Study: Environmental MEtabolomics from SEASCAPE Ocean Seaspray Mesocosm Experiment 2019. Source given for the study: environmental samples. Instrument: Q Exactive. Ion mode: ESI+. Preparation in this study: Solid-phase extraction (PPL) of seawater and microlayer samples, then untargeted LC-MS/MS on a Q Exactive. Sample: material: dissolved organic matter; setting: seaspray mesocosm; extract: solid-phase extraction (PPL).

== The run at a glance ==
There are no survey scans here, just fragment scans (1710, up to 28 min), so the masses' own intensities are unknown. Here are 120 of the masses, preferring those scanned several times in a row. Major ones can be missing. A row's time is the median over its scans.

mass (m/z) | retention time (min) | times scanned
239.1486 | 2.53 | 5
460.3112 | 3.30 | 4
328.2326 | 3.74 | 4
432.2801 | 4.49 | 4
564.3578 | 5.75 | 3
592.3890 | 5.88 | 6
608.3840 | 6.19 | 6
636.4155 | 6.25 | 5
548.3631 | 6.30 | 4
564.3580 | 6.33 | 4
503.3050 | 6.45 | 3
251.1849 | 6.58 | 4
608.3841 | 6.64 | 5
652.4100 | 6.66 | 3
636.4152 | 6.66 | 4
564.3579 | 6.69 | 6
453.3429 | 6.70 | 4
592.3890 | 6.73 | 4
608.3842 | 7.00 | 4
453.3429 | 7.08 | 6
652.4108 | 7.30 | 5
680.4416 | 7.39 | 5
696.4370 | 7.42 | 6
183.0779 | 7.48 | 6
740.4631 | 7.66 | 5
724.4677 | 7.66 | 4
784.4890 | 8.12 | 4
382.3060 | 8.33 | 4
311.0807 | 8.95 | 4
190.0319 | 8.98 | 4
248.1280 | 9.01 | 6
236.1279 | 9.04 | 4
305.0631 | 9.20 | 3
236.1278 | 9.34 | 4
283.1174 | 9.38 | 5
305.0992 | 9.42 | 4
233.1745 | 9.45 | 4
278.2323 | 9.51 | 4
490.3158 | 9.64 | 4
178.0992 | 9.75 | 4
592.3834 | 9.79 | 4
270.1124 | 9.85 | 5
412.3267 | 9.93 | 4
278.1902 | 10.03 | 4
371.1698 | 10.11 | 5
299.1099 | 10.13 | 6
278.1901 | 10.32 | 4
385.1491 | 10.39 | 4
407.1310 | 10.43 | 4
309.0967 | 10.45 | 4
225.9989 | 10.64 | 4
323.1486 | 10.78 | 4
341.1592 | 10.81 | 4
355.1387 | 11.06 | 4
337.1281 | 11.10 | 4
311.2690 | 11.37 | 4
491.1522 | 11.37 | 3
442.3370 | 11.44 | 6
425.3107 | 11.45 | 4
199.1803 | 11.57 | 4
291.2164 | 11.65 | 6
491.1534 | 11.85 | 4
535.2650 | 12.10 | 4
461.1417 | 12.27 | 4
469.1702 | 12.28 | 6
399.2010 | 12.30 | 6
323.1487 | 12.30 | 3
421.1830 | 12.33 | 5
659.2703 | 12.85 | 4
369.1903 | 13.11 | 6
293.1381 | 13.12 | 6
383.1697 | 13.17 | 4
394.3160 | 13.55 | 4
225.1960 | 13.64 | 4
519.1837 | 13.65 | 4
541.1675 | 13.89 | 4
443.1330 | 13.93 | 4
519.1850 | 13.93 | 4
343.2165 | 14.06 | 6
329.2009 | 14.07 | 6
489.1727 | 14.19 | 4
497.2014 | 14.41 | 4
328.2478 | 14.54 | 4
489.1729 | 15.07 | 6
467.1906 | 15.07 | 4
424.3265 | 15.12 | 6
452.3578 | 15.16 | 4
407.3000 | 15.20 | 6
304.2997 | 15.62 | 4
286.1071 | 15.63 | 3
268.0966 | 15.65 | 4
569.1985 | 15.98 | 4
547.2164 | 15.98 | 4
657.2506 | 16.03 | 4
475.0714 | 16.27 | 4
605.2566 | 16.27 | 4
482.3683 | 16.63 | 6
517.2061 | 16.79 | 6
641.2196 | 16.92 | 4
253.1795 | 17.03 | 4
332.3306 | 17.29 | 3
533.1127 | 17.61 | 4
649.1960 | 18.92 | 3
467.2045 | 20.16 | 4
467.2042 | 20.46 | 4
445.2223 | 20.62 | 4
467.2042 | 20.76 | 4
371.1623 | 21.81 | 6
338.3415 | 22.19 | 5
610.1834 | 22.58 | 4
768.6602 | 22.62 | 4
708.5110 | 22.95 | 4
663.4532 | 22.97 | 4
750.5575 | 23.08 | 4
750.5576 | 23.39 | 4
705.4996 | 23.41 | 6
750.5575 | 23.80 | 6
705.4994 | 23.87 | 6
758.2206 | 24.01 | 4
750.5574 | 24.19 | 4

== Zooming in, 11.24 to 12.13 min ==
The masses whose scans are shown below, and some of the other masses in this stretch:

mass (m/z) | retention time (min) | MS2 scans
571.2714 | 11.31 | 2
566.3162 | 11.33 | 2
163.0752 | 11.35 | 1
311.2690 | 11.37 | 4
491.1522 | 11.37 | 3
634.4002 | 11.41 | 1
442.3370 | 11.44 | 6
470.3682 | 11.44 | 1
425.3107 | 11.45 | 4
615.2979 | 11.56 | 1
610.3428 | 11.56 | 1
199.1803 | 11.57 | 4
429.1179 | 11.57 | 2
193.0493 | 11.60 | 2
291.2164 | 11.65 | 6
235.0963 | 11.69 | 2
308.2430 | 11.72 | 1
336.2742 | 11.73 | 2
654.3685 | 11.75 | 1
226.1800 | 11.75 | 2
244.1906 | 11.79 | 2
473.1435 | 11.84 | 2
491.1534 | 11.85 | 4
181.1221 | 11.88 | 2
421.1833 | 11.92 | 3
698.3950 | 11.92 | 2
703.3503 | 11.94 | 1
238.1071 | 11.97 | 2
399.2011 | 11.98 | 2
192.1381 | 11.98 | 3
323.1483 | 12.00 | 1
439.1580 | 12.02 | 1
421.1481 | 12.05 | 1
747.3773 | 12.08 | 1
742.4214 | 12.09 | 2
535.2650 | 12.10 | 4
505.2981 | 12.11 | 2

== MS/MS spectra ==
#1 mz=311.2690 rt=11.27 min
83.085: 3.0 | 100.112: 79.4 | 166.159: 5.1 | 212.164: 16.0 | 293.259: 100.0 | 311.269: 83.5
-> [M+H]+ of C18H34N2O2; best candidate, uncertain: 1,8-diazacycloicosane-9,20-dione, O=C1CCCCCCCCCCC(=O)NCCCCCCN1. Estimated probability 0.52.
Peak assignments:
  100.112 = C6H14N+
  166.159 = C11H20N+
  212.164 = C12H22NO2+ (loss of C6H13N)
  293.259 = C18H33N2O+ (loss of H2O)
  311.269 = C18H35N2O2+ (precursor)
Ranked candidates for C18H34N2O2 [M+H]+:
  1,8-diazacycloicosane-9,20-dione, O=C1CCCCCCCCCCC(=O)NCCCCCCN1 52%
  not listed 48%

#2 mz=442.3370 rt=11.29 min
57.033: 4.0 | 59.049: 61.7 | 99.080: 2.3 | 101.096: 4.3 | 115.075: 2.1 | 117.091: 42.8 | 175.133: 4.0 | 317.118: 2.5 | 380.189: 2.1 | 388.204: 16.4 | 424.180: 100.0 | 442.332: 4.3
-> The ion is C21H48NO8+. Much of the strong signal is not assigned to this ion.

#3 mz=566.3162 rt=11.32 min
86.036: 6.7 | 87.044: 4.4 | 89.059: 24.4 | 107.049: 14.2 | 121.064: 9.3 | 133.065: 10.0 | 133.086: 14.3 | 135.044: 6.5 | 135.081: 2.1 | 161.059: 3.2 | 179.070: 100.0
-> Likely formula C26H44O12 ([M+NH4]+, ion C26H48NO12+). Estimated probability 0.98. Class: Benzene and substituted derivatives.
Peak assignments:
  87.044 = C4H7O2+
  89.059 = C4H9O2+
  107.049 = C7H7O+
  121.064 = C8H9O+
  133.065 = C9H9O+
  133.086 = C6H13O3+
  135.044 = C8H7O2+
  179.070 = C10H11O3+
Ranked candidates for C26H44O12 [M+NH4]+:
  O=C(COc1ccccc1)OCCOCCOCCOCCOCCOCCOCCOCCOCCO (in silico) 16%
  not listed 84%

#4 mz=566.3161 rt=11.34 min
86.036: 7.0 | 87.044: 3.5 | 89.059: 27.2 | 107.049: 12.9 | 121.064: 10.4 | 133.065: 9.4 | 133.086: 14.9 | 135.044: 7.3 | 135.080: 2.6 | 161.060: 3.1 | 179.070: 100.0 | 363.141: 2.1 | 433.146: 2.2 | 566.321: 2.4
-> Likely formula C26H44O12 ([M+NH4]+, ion C26H48NO12+). Estimated probability 0.98. Class: Benzene and substituted derivatives.
Peak assignments:
  89.059 = C4H9O2+
  107.049 = C7H7O+
  121.064 = C8H9O+
  133.065 = C9H9O+
  133.086 = C6H13O3+
  135.044 = C8H7O2+
  179.070 = C10H11O3+
  566.321 = C26H48NO12+ (precursor)
Ranked candidates for C26H44O12 [M+NH4]+:
  O=C(COc1ccccc1)OCCOCCOCCOCCOCCOCCOCCOCCOCCO (in silico) 16%
  not listed 84%

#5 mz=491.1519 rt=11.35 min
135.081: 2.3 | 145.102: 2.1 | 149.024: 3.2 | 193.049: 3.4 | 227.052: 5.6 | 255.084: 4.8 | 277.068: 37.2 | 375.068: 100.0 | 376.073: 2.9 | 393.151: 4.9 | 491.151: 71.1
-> Likely formula C22H28O11 ([M+Na]+, ion C22H28NaO11+). Estimated probability 0.96.
Peak assignments:
  227.052 = C8H12NaO6+
  255.084 = C10H16NaO6+
  277.068 = C12H14NaO6+
  375.068 = C16H16NaO9+
  393.151 = C18H26NaO8+ (loss of C4H2O3)
  491.151 = C22H28NaO11+ (precursor)

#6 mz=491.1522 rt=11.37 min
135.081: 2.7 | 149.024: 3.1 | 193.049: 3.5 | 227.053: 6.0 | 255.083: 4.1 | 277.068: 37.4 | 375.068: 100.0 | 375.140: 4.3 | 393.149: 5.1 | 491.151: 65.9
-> Likely formula C22H28O11 ([M+Na]+, ion C22H28NaO11+). Estimated probability 0.97.
Peak assignments:
  227.053 = C8H12NaO6+
  255.083 = C10H16NaO6+
  277.068 = C12H14NaO6+
  375.068 = C16H16NaO9+
  375.140 = C18H24NaO7+
  491.151 = C22H28NaO11+ (precursor)

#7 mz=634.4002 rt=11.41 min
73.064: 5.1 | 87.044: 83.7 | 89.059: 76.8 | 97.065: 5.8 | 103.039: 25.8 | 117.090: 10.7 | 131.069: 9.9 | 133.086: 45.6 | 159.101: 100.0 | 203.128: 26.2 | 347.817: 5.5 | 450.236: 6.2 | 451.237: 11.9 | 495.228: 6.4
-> Likely formula C28H56O14 ([M+NH4]+, ion C28H60NO14+). Estimated probability 0.98. Class: Carboxylic acids and derivatives.
Peak assignments:
  73.064 = C4H9O+
  87.044 = C4H7O2+
  89.059 = C4H9O2+
  97.065 = C6H9O+
  103.039 = C4H7O3+
  117.090 = C6H13O2+
  131.069 = C6H11O3+
  133.086 = C6H13O3+
  159.101 = C8H15O3+
  203.128 = C10H19O4+
Ranked candidates for C28H56O14 [M+NH4]+:
  CCCCOC(=O)COCCOCCOCCOCCOCCOCCOCCOCCOCCOCCOCCO (in silico) 14%
  CC(C)(C)OC(=O)COCCOCCOCCOCCOCCOCCOCCOCCOCCOCCOCCO 4%
  not listed 82%

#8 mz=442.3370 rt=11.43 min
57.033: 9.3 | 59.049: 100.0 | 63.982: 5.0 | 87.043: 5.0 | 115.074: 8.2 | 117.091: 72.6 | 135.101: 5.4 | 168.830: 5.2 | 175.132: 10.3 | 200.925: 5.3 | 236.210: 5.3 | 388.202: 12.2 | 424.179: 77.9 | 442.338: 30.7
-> [M+NH4]+ of C21H44O8: PPG (7), CC(O)COC(C)COC(C)COC(C)COC(C)COC(C)COC(C)CO. Estimated probability 0.92. Class: Organooxygen compounds.
Peak assignments:
  57.033 = C3H5O+
  59.049 = C3H7O+
  87.043 = C4H7O2+
  115.074 = C6H11O2+
  117.091 = C6H13O2+
  135.101 = C6H15O3+
  175.132 = C9H19O3+
  442.338 = C21H48NO8+ (precursor)
Ranked candidates for C21H44O8 [M+NH4]+:
  PPG (7), CC(O)COC(C)COC(C)COC(C)COC(C)COC(C)COC(C)CO 92%
  not listed 8%

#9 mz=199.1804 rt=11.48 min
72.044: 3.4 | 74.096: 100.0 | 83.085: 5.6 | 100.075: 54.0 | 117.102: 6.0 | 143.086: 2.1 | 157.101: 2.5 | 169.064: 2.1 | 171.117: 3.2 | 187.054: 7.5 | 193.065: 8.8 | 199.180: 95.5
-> Likely formula C11H22N2O ([M+H]+, ion C11H23N2O+). Estimated probability 0.95. Class: Organic carbonic acids and derivatives.
Peak assignments:
  74.096 = C4H12N+
  83.085 = C6H11+
  100.075 = C5H10NO+ (loss of C6H13N)
  117.102 = C5H13N2O+ (loss of C6H10)
  199.180 = C11H23N2O+ (precursor)
Ranked candidates for C11H22N2O [M+H]+:
  3-cyclohexyl-1,1-diethylurea, CCN(CC)C(=O)NC1CCCCC1 46%
  not listed 54%

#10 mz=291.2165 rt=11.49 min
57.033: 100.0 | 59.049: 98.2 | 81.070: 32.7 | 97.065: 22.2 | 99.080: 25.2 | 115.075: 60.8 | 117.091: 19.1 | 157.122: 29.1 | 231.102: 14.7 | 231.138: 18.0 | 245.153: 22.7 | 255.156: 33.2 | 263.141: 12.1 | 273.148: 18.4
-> Likely formula C15H30O5 ([M+H]+, ion C15H31O5+). Estimated probability 0.91.
Peak assignments:
  57.033 = C3H5O+
  59.049 = C3H7O+
  81.070 = C6H9+
  97.065 = C6H9O+
  99.080 = C6H11O+
  115.075 = C6H11O2+
  117.091 = C6H13O2+
  157.122 = C9H17O2+
Ranked candidates:
  C=CCOCC(C)OCC(C)OCC(C)OCC(C)O as [M+H]+ 24%
  2-[2-[2-(2-prop-2-enoxypropoxy)propoxy]propoxy]propan-1-ol, C=CCOC(C)COC(C)COC(C)COC(C)CO as [M+H]+ 8%
  PPG (5), CC(O)COC(C)COC(C)COC(C)COC(C)CO as [M+H-H2O]+ 4%
  not listed 64%

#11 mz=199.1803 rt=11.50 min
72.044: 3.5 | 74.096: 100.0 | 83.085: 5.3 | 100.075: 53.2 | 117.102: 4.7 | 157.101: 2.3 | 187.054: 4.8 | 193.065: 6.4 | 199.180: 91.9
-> Likely formula C11H22N2O ([M+H]+, ion C11H23N2O+). Estimated probability 0.94. Class: Organic carbonic acids and derivatives.
Peak assignments:
  74.096 = C4H12N+
  83.085 = C6H11+
  100.075 = C5H10NO+ (loss of C6H13N)
  117.102 = C5H13N2O+ (loss of C6H10)
  199.180 = C11H23N2O+ (precursor)
Ranked candidates for C11H22N2O [M+H]+:
  3-cyclohexyl-1,1-diethylurea, CCN(CC)C(=O)NC1CCCCC1 20%
  not listed 80%

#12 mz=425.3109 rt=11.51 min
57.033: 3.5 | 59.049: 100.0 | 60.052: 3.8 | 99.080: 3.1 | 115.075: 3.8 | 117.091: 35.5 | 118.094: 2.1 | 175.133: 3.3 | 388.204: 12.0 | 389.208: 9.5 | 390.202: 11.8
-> Comes out with scan 8, and the two masses fit one molecule, C21H44O8, as [M+NH4]+ there and [M+H]+ here. [M+H]+ of C21H44O8. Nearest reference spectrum PPG (7), CC(O)COC(C)COC(C)COC(C)COC(C)COC(C)COC(C)CO; the fit is partial, so an isomer is as likely. Compound class: Organic oxygen compounds > Organooxygen compounds.
Peak assignments:
  57.033 = C3H5O+
  59.049 = C3H7O+
  115.075 = C6H11O2+
  117.091 = C6H13O2+
  175.133 = C9H19O3+

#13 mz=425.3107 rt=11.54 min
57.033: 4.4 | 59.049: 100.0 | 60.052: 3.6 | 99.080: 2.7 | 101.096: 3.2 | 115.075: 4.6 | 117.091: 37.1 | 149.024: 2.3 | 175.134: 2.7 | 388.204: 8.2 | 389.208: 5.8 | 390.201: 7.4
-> Elutes with scan 8, and together they fit one molecule, C21H44O8, as [M+NH4]+ there and [M+H]+ here. C21H44O8, seen as [M+H]+. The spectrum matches PPG (7), C(OC(C)COC(C)COC(C)CO)C(C)OCC(C)OCC(C)OCC(C)O (MSI level 2). (Organooxygen compounds).
Peak assignments:
  57.033 = C3H5O+
  59.049 = C3H7O+
  115.075 = C6H11O2+
  117.091 = C6H13O2+

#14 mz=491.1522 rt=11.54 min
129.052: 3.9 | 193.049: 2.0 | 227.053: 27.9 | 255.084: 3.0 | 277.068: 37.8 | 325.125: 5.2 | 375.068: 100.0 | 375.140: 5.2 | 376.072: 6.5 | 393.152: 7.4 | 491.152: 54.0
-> Likely formula C22H28O11 ([M+Na]+, ion C22H28NaO11+). Estimated probability 0.96.
Peak assignments:
  227.053 = C8H12NaO6+
  277.068 = C12H14NaO6+
  325.125 = C14H22NaO7+
  375.068 = C16H16NaO9+
  375.140 = C18H24NaO7+
  491.152 = C22H28NaO11+ (precursor)

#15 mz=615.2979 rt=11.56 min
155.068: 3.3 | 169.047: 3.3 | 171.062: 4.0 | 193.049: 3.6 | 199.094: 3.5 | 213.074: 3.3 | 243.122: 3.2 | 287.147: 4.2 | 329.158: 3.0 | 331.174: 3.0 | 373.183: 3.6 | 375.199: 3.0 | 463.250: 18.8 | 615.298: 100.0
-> Likely formula C28H48O13 ([M+Na]+, ion C28H48NaO13+). Estimated probability 0.92. Class: Benzene and substituted derivatives. This ion alone may not settle the call.
Peak assignments:
  155.068 = C6H12NaO3+
  169.047 = C6H10NaO4+
  171.062 = C6H12NaO4+
  193.049 = C10H9O4+
  199.094 = C8H16NaO4+
  213.074 = C8H14NaO5+
  243.122 = C12H19O5+
  287.147 = C12H24NaO6+
  331.174 = C16H27O7+
  373.183 = C16H30NaO8+
  375.199 = C16H32NaO8+
  463.250 = C20H40NaO10+
  615.298 = C28H48NaO13+ (precursor)

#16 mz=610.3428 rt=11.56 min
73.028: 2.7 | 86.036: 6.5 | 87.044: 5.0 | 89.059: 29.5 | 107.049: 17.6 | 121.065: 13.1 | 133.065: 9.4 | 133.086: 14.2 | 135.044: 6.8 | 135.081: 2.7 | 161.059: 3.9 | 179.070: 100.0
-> Comes out with scan 15, and together they fit one molecule, C28H48O13, as [M+Na]+ there and [M+NH4]+ here. So this ion is probably C28H52NO13+.
Peak assignments:
  87.044 = C4H7O2+
  89.059 = C4H9O2+
  107.049 = C7H7O+
  121.065 = C8H9O+
  133.065 = C9H9O+
  133.086 = C6H13O3+
  135.044 = C8H7O2+
  179.070 = C10H11O3+
Ranked candidates for C28H48O13 [M+NH4]+:
  O=C(COc1ccccc1)OCCOCCOCCOCCOCCOCCOCCOCCOCCOCCO (in silico) 20%
  not listed 80%

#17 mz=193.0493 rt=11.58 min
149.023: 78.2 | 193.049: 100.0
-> The ion is C10H9O4+. Estimated probability 0.98.
Peak assignments:
  149.023 = C8H5O3+ (loss of C2H4O)
  193.049 = C10H9O4+ (precursor)

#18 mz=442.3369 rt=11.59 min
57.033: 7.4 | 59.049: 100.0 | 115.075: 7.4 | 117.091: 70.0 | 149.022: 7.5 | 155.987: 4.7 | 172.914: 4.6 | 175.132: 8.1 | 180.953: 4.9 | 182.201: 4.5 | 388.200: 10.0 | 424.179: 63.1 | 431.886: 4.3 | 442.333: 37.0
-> [M+NH4]+ of C21H44O8: PPG (7), CC(O)COC(C)COC(C)COC(C)COC(C)COC(C)COC(C)CO. Estimated probability 0.92. Class: Organooxygen compounds.
Peak assignments:
  57.033 = C3H5O+
  59.049 = C3H7O+
  115.075 = C6H11O2+
  117.091 = C6H13O2+
  175.132 = C9H19O3+
  442.333 = C21H48NO8+ (precursor)
Ranked candidates for C21H44O8 [M+NH4]+:
  PPG (7), CC(O)COC(C)COC(C)COC(C)COC(C)COC(C)COC(C)CO 92%
  not listed 8%

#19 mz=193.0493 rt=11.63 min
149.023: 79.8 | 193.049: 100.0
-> The ion is C10H9O4+. Estimated probability 0.98.
Peak assignments:
  149.023 = C8H5O3+ (loss of C2H4O)
  193.049 = C10H9O4+ (precursor)
Ranked candidates:
  4-[(2-hydroxyethoxy)carbonyl]benzoic acid, O=C(O)c1ccc(C(=O)OCCO)cc1 as [M+H-H2O]+ 14%
  3,4-dihydro-2,5-benzodioxocine-1,6-dione, O=C1OCCOC(=O)c2ccccc21 as [M+H]+ 9%
  3,6-dioxabicyclo[6.3.1]dodeca-1(12),8,10-triene-2,7-dione, O=C1OCCOC(=O)c2cccc1c2 as [M+H]+ 7%
  3,6-dioxabicyclo[6.2.2]dodeca-1(10),8,11-triene-2,7-dione, O=C1OCCOC(=O)c2ccc1cc2 as [M+H]+ 5%
  not listed 65%

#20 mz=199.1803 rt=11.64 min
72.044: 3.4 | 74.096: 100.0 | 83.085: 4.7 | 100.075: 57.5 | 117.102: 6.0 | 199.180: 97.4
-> Likely formula C11H22N2O ([M+H]+, ion C11H23N2O+). Estimated probability 0.95. Class: Organic carbonic acids and derivatives.
Peak assignments:
  74.096 = C4H12N+
  83.085 = C6H11+
  100.075 = C5H10NO+ (loss of C6H13N)
  117.102 = C5H13N2O+ (loss of C6H10)
  199.180 = C11H23N2O+ (precursor)
Ranked candidates for C11H22N2O [M+H]+:
  3-cyclohexyl-1,1-diethylurea, CCN(CC)C(=O)NC1CCCCC1 20%
  not listed 80%

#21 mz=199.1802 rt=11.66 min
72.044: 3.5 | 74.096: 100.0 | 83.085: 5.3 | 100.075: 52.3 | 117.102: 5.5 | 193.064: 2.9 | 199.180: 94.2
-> Likely formula C11H22N2O ([M+H]+, ion C11H23N2O+). Estimated probability 0.95. Class: Organic carbonic acids and derivatives.
Peak assignments:
  74.096 = C4H12N+
  83.085 = C6H11+
  100.075 = C5H10NO+ (loss of C6H13N)
  117.102 = C5H13N2O+ (loss of C6H10)
  199.180 = C11H23N2O+ (precursor)
Ranked candidates for C11H22N2O [M+H]+:
  3-cyclohexyl-1,1-diethylurea, CCN(CC)C(=O)NC1CCCCC1 20%
  not listed 80%

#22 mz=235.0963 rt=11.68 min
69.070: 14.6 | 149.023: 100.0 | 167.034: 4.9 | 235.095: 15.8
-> The ion is C13H15O4+. Estimated probability 0.99.
Peak assignments:
  69.070 = C5H9+
  149.023 = C8H5O3+ (loss of C5H10O)
  167.034 = C8H7O4+ (loss of C5H8)
  235.095 = C13H15O4+ (precursor)
Ranked candidates for C13H14O4 [M+H]+:
  O=C1OCCCCCOC(=O)c2ccccc21 9%
  4,4-dimethyl-3,5-dihydro-2,6-benzodioxonine-1,7-dione, CC1(C)COC(=O)c2ccccc2C(=O)OC1 5%
  CC1(C)COC(=O)c2cccc(c2)C(=O)OC1 4%
  not listed 82%

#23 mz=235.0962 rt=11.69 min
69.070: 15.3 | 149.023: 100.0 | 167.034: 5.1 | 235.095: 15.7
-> The ion is C13H15O4+. Estimated probability 0.99.
Peak assignments:
  69.070 = C5H9+
  149.023 = C8H5O3+ (loss of C5H10O)
  167.034 = C8H7O4+ (loss of C5H8)
  235.095 = C13H15O4+ (precursor)
Ranked candidates for C13H14O4 [M+H]+:
  O=C1OCCCCCOC(=O)c2ccccc21 9%
  4,4-dimethyl-3,5-dihydro-2,6-benzodioxonine-1,7-dione, CC1(C)COC(=O)c2ccccc2C(=O)OC1 5%
  CC1(C)COC(=O)c2cccc(c2)C(=O)OC1 4%
  not listed 82%

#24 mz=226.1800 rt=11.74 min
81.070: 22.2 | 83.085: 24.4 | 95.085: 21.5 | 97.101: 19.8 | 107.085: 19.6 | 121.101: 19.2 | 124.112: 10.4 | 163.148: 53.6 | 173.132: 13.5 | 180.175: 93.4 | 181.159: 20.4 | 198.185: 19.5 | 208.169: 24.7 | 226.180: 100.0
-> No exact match. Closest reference: Brassylic acid, O=C(O)CCCCCCCCCCCC(=O)O ([M+H-H2O]+ 227.1642), shifted by -0.9840 (+HN -O). That gives C13H24NO2+. The link is tentative.
Peak assignments:
  81.070 = C6H9+
  83.085 = C6H11+
  95.085 = C7H11+
  97.101 = C7H13+
  107.085 = C8H11+
  121.101 = C9H13+
  124.112 = C8H14N+
  163.148 = C12H19+ (loss of CH5NO2)
  173.132 = C13H17+ (loss of 2 H2O + NH3)
  180.175 = C12H22N+ (loss of CH2O2)
  181.159 = C12H21O+ (loss of CH3NO)
  208.169 = C13H22NO+ (loss of H2O)
  226.180 = C13H24NO2+ (precursor)

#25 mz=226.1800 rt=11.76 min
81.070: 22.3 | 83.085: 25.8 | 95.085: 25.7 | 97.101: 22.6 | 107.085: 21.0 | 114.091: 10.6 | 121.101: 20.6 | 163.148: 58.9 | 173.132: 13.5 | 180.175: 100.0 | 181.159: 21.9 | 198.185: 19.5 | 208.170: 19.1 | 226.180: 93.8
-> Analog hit: Brassylic acid | O=C(O)CCCCCCCCCCCC(=O)O | [M+H-H2O]+ | delta -0.9840 | +HN -O. Ion formula C13H24NO2+. Treat the relationship as a lead only.
Peak assignments:
  81.070 = C6H9+
  83.085 = C6H11+
  95.085 = C7H11+
  97.101 = C7H13+
  107.085 = C8H11+
  114.091 = C6H12NO+
  121.101 = C9H13+
  163.148 = C12H19+ (loss of CH5NO2)
  173.132 = C13H17+ (loss of 2 H2O + NH3)
  180.175 = C12H22N+ (loss of CH2O2)
  181.159 = C12H21O+ (loss of CH3NO)
  208.170 = C13H22NO+ (loss of H2O)
  226.180 = C13H24NO2+ (precursor)

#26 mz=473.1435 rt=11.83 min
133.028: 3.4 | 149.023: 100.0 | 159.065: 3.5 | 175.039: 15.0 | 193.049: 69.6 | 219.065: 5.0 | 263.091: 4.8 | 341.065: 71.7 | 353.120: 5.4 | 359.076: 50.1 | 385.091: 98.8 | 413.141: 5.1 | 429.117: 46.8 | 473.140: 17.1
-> The ion is C24H25O10+. Estimated probability 0.96. Class: Carboxylic acids and derivatives.
Peak assignments:
  149.023 = C8H5O3+
  175.039 = C10H7O3+
  193.049 = C10H9O4+
  219.065 = C12H11O4+
  263.091 = C14H15O5+
  341.065 = C18H13O7+
  359.076 = C18H15O8+
  385.091 = C20H17O8+ (loss of C4H8O2)
  429.117 = C22H21O9+ (loss of C2H4O)
  473.140 = C24H25O10+ (precursor)

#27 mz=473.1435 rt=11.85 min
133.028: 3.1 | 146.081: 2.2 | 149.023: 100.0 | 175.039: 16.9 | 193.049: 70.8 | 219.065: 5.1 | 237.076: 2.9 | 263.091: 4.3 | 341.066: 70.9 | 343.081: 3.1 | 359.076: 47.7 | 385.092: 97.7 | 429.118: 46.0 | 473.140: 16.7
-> The ion is C24H25O10+. Estimated probability 0.96. Class: Carboxylic acids and derivatives.
Peak assignments:
  149.023 = C8H5O3+
  175.039 = C10H7O3+
  193.049 = C10H9O4+
  219.065 = C12H11O4+
  263.091 = C14H15O5+
  341.066 = C18H13O7+
  359.076 = C18H15O8+
  385.092 = C20H17O8+ (loss of C4H8O2)
  429.118 = C22H21O9+ (loss of C2H4O)
  473.140 = C24H25O10+ (precursor)

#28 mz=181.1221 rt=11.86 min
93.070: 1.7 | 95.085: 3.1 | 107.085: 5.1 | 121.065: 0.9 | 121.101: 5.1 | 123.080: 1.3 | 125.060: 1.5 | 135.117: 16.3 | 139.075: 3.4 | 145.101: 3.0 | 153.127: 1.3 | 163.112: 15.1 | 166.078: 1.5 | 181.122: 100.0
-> C11H16O2, seen as [M+H]+. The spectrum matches Dihydroactinidiolide, CC1(C)CCCC2(C)OC(=O)C=C12 (MSI level 2). Class: Benzofurans.
Peak assignments:
  93.070 = C7H9+ (loss of C4H8O2)
  95.085 = C7H11+ (loss of C4H6O2)
  107.085 = C8H11+ (loss of C3H6O2)
  121.101 = C9H13+ (loss of C2H4O2)
  123.080 = C8H11O+ (loss of C3H6O)
  125.060 = C7H9O2+ (loss of C4H8)
  135.117 = C10H15+ (loss of CH2O2)
  139.075 = C8H11O2+ (loss of C3H6)
  145.101 = C11H13+ (loss of 2 H2O)
  153.127 = C10H17O+ (loss of CO)
  163.112 = C11H15O+ (loss of H2O)
  181.122 = C11H17O2+ (precursor)

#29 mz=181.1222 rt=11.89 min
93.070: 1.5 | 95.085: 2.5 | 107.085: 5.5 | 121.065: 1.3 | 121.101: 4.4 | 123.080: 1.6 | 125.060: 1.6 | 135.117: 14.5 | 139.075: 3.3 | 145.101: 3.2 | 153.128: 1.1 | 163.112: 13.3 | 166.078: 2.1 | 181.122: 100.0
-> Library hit: Dihydroactinidiolide; C11H16O2; [M+H]+; C1CCC(C)(C)C2=CC(=O)OC12C. Compound class: Organoheterocyclic compounds > Benzofurans.
Peak assignments:
  93.070 = C7H9+ (loss of C4H8O2)
  95.085 = C7H11+ (loss of C4H6O2)
  107.085 = C8H11+ (loss of C3H6O2)
  121.101 = C9H13+ (loss of C2H4O2)
  123.080 = C8H11O+ (loss of C3H6O)
  125.060 = C7H9O2+ (loss of C4H8)
  135.117 = C10H15+ (loss of CH2O2)
  139.075 = C8H11O2+ (loss of C3H6)
  145.101 = C11H13+ (loss of 2 H2O)
  153.128 = C10H17O+ (loss of CO)
  163.112 = C11H15O+ (loss of H2O)
  181.122 = C11H17O2+ (precursor)

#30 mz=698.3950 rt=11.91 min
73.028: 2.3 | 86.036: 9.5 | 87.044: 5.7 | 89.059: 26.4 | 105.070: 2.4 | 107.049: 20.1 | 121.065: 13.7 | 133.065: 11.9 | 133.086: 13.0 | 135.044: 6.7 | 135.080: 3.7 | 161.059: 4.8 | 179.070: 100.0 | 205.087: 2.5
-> Likely formula C32H56O15 ([M+NH4]+, ion C32H60NO15+). Estimated probability 0.97. Class: Benzene and substituted derivatives.
Peak assignments:
  87.044 = C4H7O2+
  89.059 = C4H9O2+
  107.049 = C7H7O+
  121.065 = C8H9O+
  133.065 = C9H9O+
  133.086 = C6H13O3+
  135.044 = C8H7O2+
  161.059 = C10H9O2+
  179.070 = C10H11O3+
Ranked candidates for C32H56O15 [M+NH4]+:
  O=C(COc1ccccc1)OCCOCCOCCOCCOCCOCCOCCOCCOCCOCCOCCOCCO (in silico) 19%
  not listed 81%

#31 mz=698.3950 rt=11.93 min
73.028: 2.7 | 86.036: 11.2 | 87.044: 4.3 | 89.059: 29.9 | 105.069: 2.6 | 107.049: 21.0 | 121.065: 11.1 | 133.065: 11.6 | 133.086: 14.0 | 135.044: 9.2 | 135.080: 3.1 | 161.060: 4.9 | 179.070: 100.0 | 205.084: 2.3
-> Likely formula C32H56O15 ([M+NH4]+, ion C32H60NO15+). Estimated probability 0.97. Class: Benzene and substituted derivatives.
Peak assignments:
  87.044 = C4H7O2+
  89.059 = C4H9O2+
  107.049 = C7H7O+
  121.065 = C8H9O+
  133.065 = C9H9O+
  133.086 = C6H13O3+
  135.044 = C8H7O2+
  161.060 = C10H9O2+
  179.070 = C10H11O3+
Ranked candidates for C32H56O15 [M+NH4]+:
  O=C(COc1ccccc1)OCCOCCOCCOCCOCCOCCOCCOCCOCCOCCOCCOCCO (in silico) 19%
  not listed 81%

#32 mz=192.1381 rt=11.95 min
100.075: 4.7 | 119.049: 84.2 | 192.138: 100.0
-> The ion is C12H18NO+. Estimated probability 1.00. Class: Benzene and substituted derivatives.
Peak assignments:
  100.075 = C5H10NO+ (loss of C7H8)
  119.049 = C8H7O+ (loss of C4H11N)
  192.138 = C12H18NO+ (precursor)

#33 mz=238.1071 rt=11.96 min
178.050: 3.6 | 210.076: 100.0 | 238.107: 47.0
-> The ion is C12H16NO4+. Estimated probability 1.00.
Peak assignments:
  210.076 = C10H12NO4+ (loss of C2H4)
  238.107 = C12H16NO4+ (precursor)
Ranked candidates for C12H15NO4 [M+H]+:
  5-O-ethyl 3-O-methyl 2,6-dimethylpyridine-3,5-dicarboxylate, CCOC(=O)c1cc(C(=O)OC)c(C)nc1C 21%
  not listed 79%

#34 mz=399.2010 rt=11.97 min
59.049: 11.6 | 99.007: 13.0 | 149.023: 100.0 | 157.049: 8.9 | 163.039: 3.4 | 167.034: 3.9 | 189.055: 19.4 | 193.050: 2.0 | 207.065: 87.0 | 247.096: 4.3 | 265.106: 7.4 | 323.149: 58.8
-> Likely formula C20H30O8 ([M+H]+, ion C20H31O8+). Estimated probability 0.94. Class: Benzene and substituted derivatives.
Peak assignments:
  59.049 = C3H7O+
  99.007 = C4H3O3+
  149.023 = C8H5O3+
  157.049 = C7H9O4+
  189.055 = C11H9O3+
  207.065 = C11H11O4+
  265.106 = C14H17O5+
  323.149 = C17H23O6+ (loss of C3H8O2)
Ranked candidates for C20H30O8 [M+H]+:
  bis[2-(2-hydroxypropoxy)propyl] benzene-1,4-dicarboxylate, CC(O)COC(C)COC(=O)c1ccc(C(=O)OCC(C)OCC(C)O)cc1 31%
  CC(O)COCC(C)OC(=O)c1ccc(C(=O)OC(C)COCC(C)O)cc1 12%
  bis[3-(3-hydroxypropoxy)propyl] benzene-1,4-dicarboxylate, O=C(OCCCOCCCO)c1ccc(C(=O)OCCCOCCCO)cc1 4%
  not listed 53%

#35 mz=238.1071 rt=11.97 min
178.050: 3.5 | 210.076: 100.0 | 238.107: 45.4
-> The ion is C12H16NO4+. Estimated probability 1.00.
Peak assignments:
  210.076 = C10H12NO4+ (loss of C2H4)
  238.107 = C12H16NO4+ (precursor)
Ranked candidates for C12H15NO4 [M+H]+:
  5-O-ethyl 3-O-methyl 2,6-dimethylpyridine-3,5-dicarboxylate, CCOC(=O)c1cc(C(=O)OC)c(C)nc1C 21%
  not listed 79%

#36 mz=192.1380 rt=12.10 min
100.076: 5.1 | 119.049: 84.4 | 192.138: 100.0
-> The ion is C12H18NO+. Estimated probability 1.00. Class: Benzene and substituted derivatives.
Peak assignments:
  100.076 = C5H10NO+ (loss of C7H8)
  119.049 = C8H7O+ (loss of C4H11N)
  192.138 = C12H18NO+ (precursor)

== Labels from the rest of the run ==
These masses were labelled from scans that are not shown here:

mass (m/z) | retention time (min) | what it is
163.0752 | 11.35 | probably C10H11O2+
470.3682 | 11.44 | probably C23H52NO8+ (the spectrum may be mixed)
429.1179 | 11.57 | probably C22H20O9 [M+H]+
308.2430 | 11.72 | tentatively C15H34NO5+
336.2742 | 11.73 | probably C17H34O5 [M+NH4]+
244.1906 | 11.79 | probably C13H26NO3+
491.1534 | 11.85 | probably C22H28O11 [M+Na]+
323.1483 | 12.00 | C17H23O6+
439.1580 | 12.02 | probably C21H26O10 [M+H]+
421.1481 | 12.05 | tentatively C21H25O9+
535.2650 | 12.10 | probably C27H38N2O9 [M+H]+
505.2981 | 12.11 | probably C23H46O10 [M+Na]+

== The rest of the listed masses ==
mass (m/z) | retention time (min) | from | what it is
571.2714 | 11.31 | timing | probably [M+Na]+ of the molecule that gives 566.3162 (C26H44O12), in a PEG-type series, so probably a contaminant
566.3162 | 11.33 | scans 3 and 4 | probably C26H44O12 [M+NH4]+, in a PEG-type series, so probably a contaminant
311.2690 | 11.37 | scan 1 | tentatively 1,8-diazacycloicosane-9,20-dione, C18H34N2O2 [M+H]+, usually a lab contaminant
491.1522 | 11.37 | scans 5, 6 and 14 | probably C22H28O11 [M+Na]+
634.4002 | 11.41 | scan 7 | probably C28H56O14 [M+NH4]+
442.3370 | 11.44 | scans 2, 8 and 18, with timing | probably [M+NH4]+ of the molecule that gives 425.3107 (putatively PPG (7)), usually a lab contaminant
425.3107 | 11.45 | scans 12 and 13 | putatively PPG (7), C21H44O8 [M+H]+, usually a lab contaminant
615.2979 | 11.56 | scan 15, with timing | probably [M+Na]+ of the molecule that gives 610.3428 (C28H48O13), in a PEG-type series, so probably a contaminant
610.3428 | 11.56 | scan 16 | probably C28H48O13 [M+NH4]+, in a PEG-type series, so probably a contaminant
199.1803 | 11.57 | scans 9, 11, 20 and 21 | probably C11H22N2O [M+H]+
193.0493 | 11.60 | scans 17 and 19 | C10H9O4+
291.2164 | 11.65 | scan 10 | probably C15H30O5 [M+H]+
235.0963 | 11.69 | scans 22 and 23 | C13H15O4+
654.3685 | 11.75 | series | likely a PEG-type polymer or detergent, in a series 44.026 Da apart in neutral mass
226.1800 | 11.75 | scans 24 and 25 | C13H24NO2+
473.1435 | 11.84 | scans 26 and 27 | C24H25O10+
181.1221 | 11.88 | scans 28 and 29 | putatively Dihydroactinidiolide, C11H16O2 [M+H]+
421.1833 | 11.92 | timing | probably [M+Na]+ of the molecule that gives 399.2011 (C20H30O8)
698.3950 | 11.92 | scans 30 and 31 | probably C32H56O15 [M+NH4]+, in a PEG-type series, so probably a contaminant
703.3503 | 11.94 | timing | probably [M+Na]+ of the molecule that gives 698.3950 (C32H56O15), in a PEG-type series, so probably a contaminant
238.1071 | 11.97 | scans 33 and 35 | C12H16NO4+
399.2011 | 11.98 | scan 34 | probably C20H30O8 [M+H]+
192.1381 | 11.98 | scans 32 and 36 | C12H18NO+
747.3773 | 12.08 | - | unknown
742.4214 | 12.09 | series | likely a PEG-type polymer or detergent, in a series 44.026 Da apart in neutral mass

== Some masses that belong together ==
- At 11.33 min, 2 masses probably come from one molecule, C26H44O12, in a PEG-type series, so probably a contaminant: 566.3162 [M+NH4]+ and 571.2714 [M+Na]+.
- At 11.45 min, 2 masses probably come from one molecule, putatively PPG (7) (C21H44O8), usually a lab contaminant: 425.3107 [M+H]+ and 442.3370 [M+NH4]+.
- At 11.56 min, 2 masses probably come from one molecule, C28H48O13, in a PEG-type series, so probably a contaminant: 610.3428 [M+NH4]+ and 615.2979 [M+Na]+.
- At 11.92 min, 2 masses probably come from one molecule, C32H56O15, in a PEG-type series, so probably a contaminant: 698.3950 [M+NH4]+ and 703.3503 [M+Na]+.
- At 11.98 min, 2 masses probably come from one molecule, C20H30O8: 399.2011 [M+H]+ and 421.1833 [M+Na]+.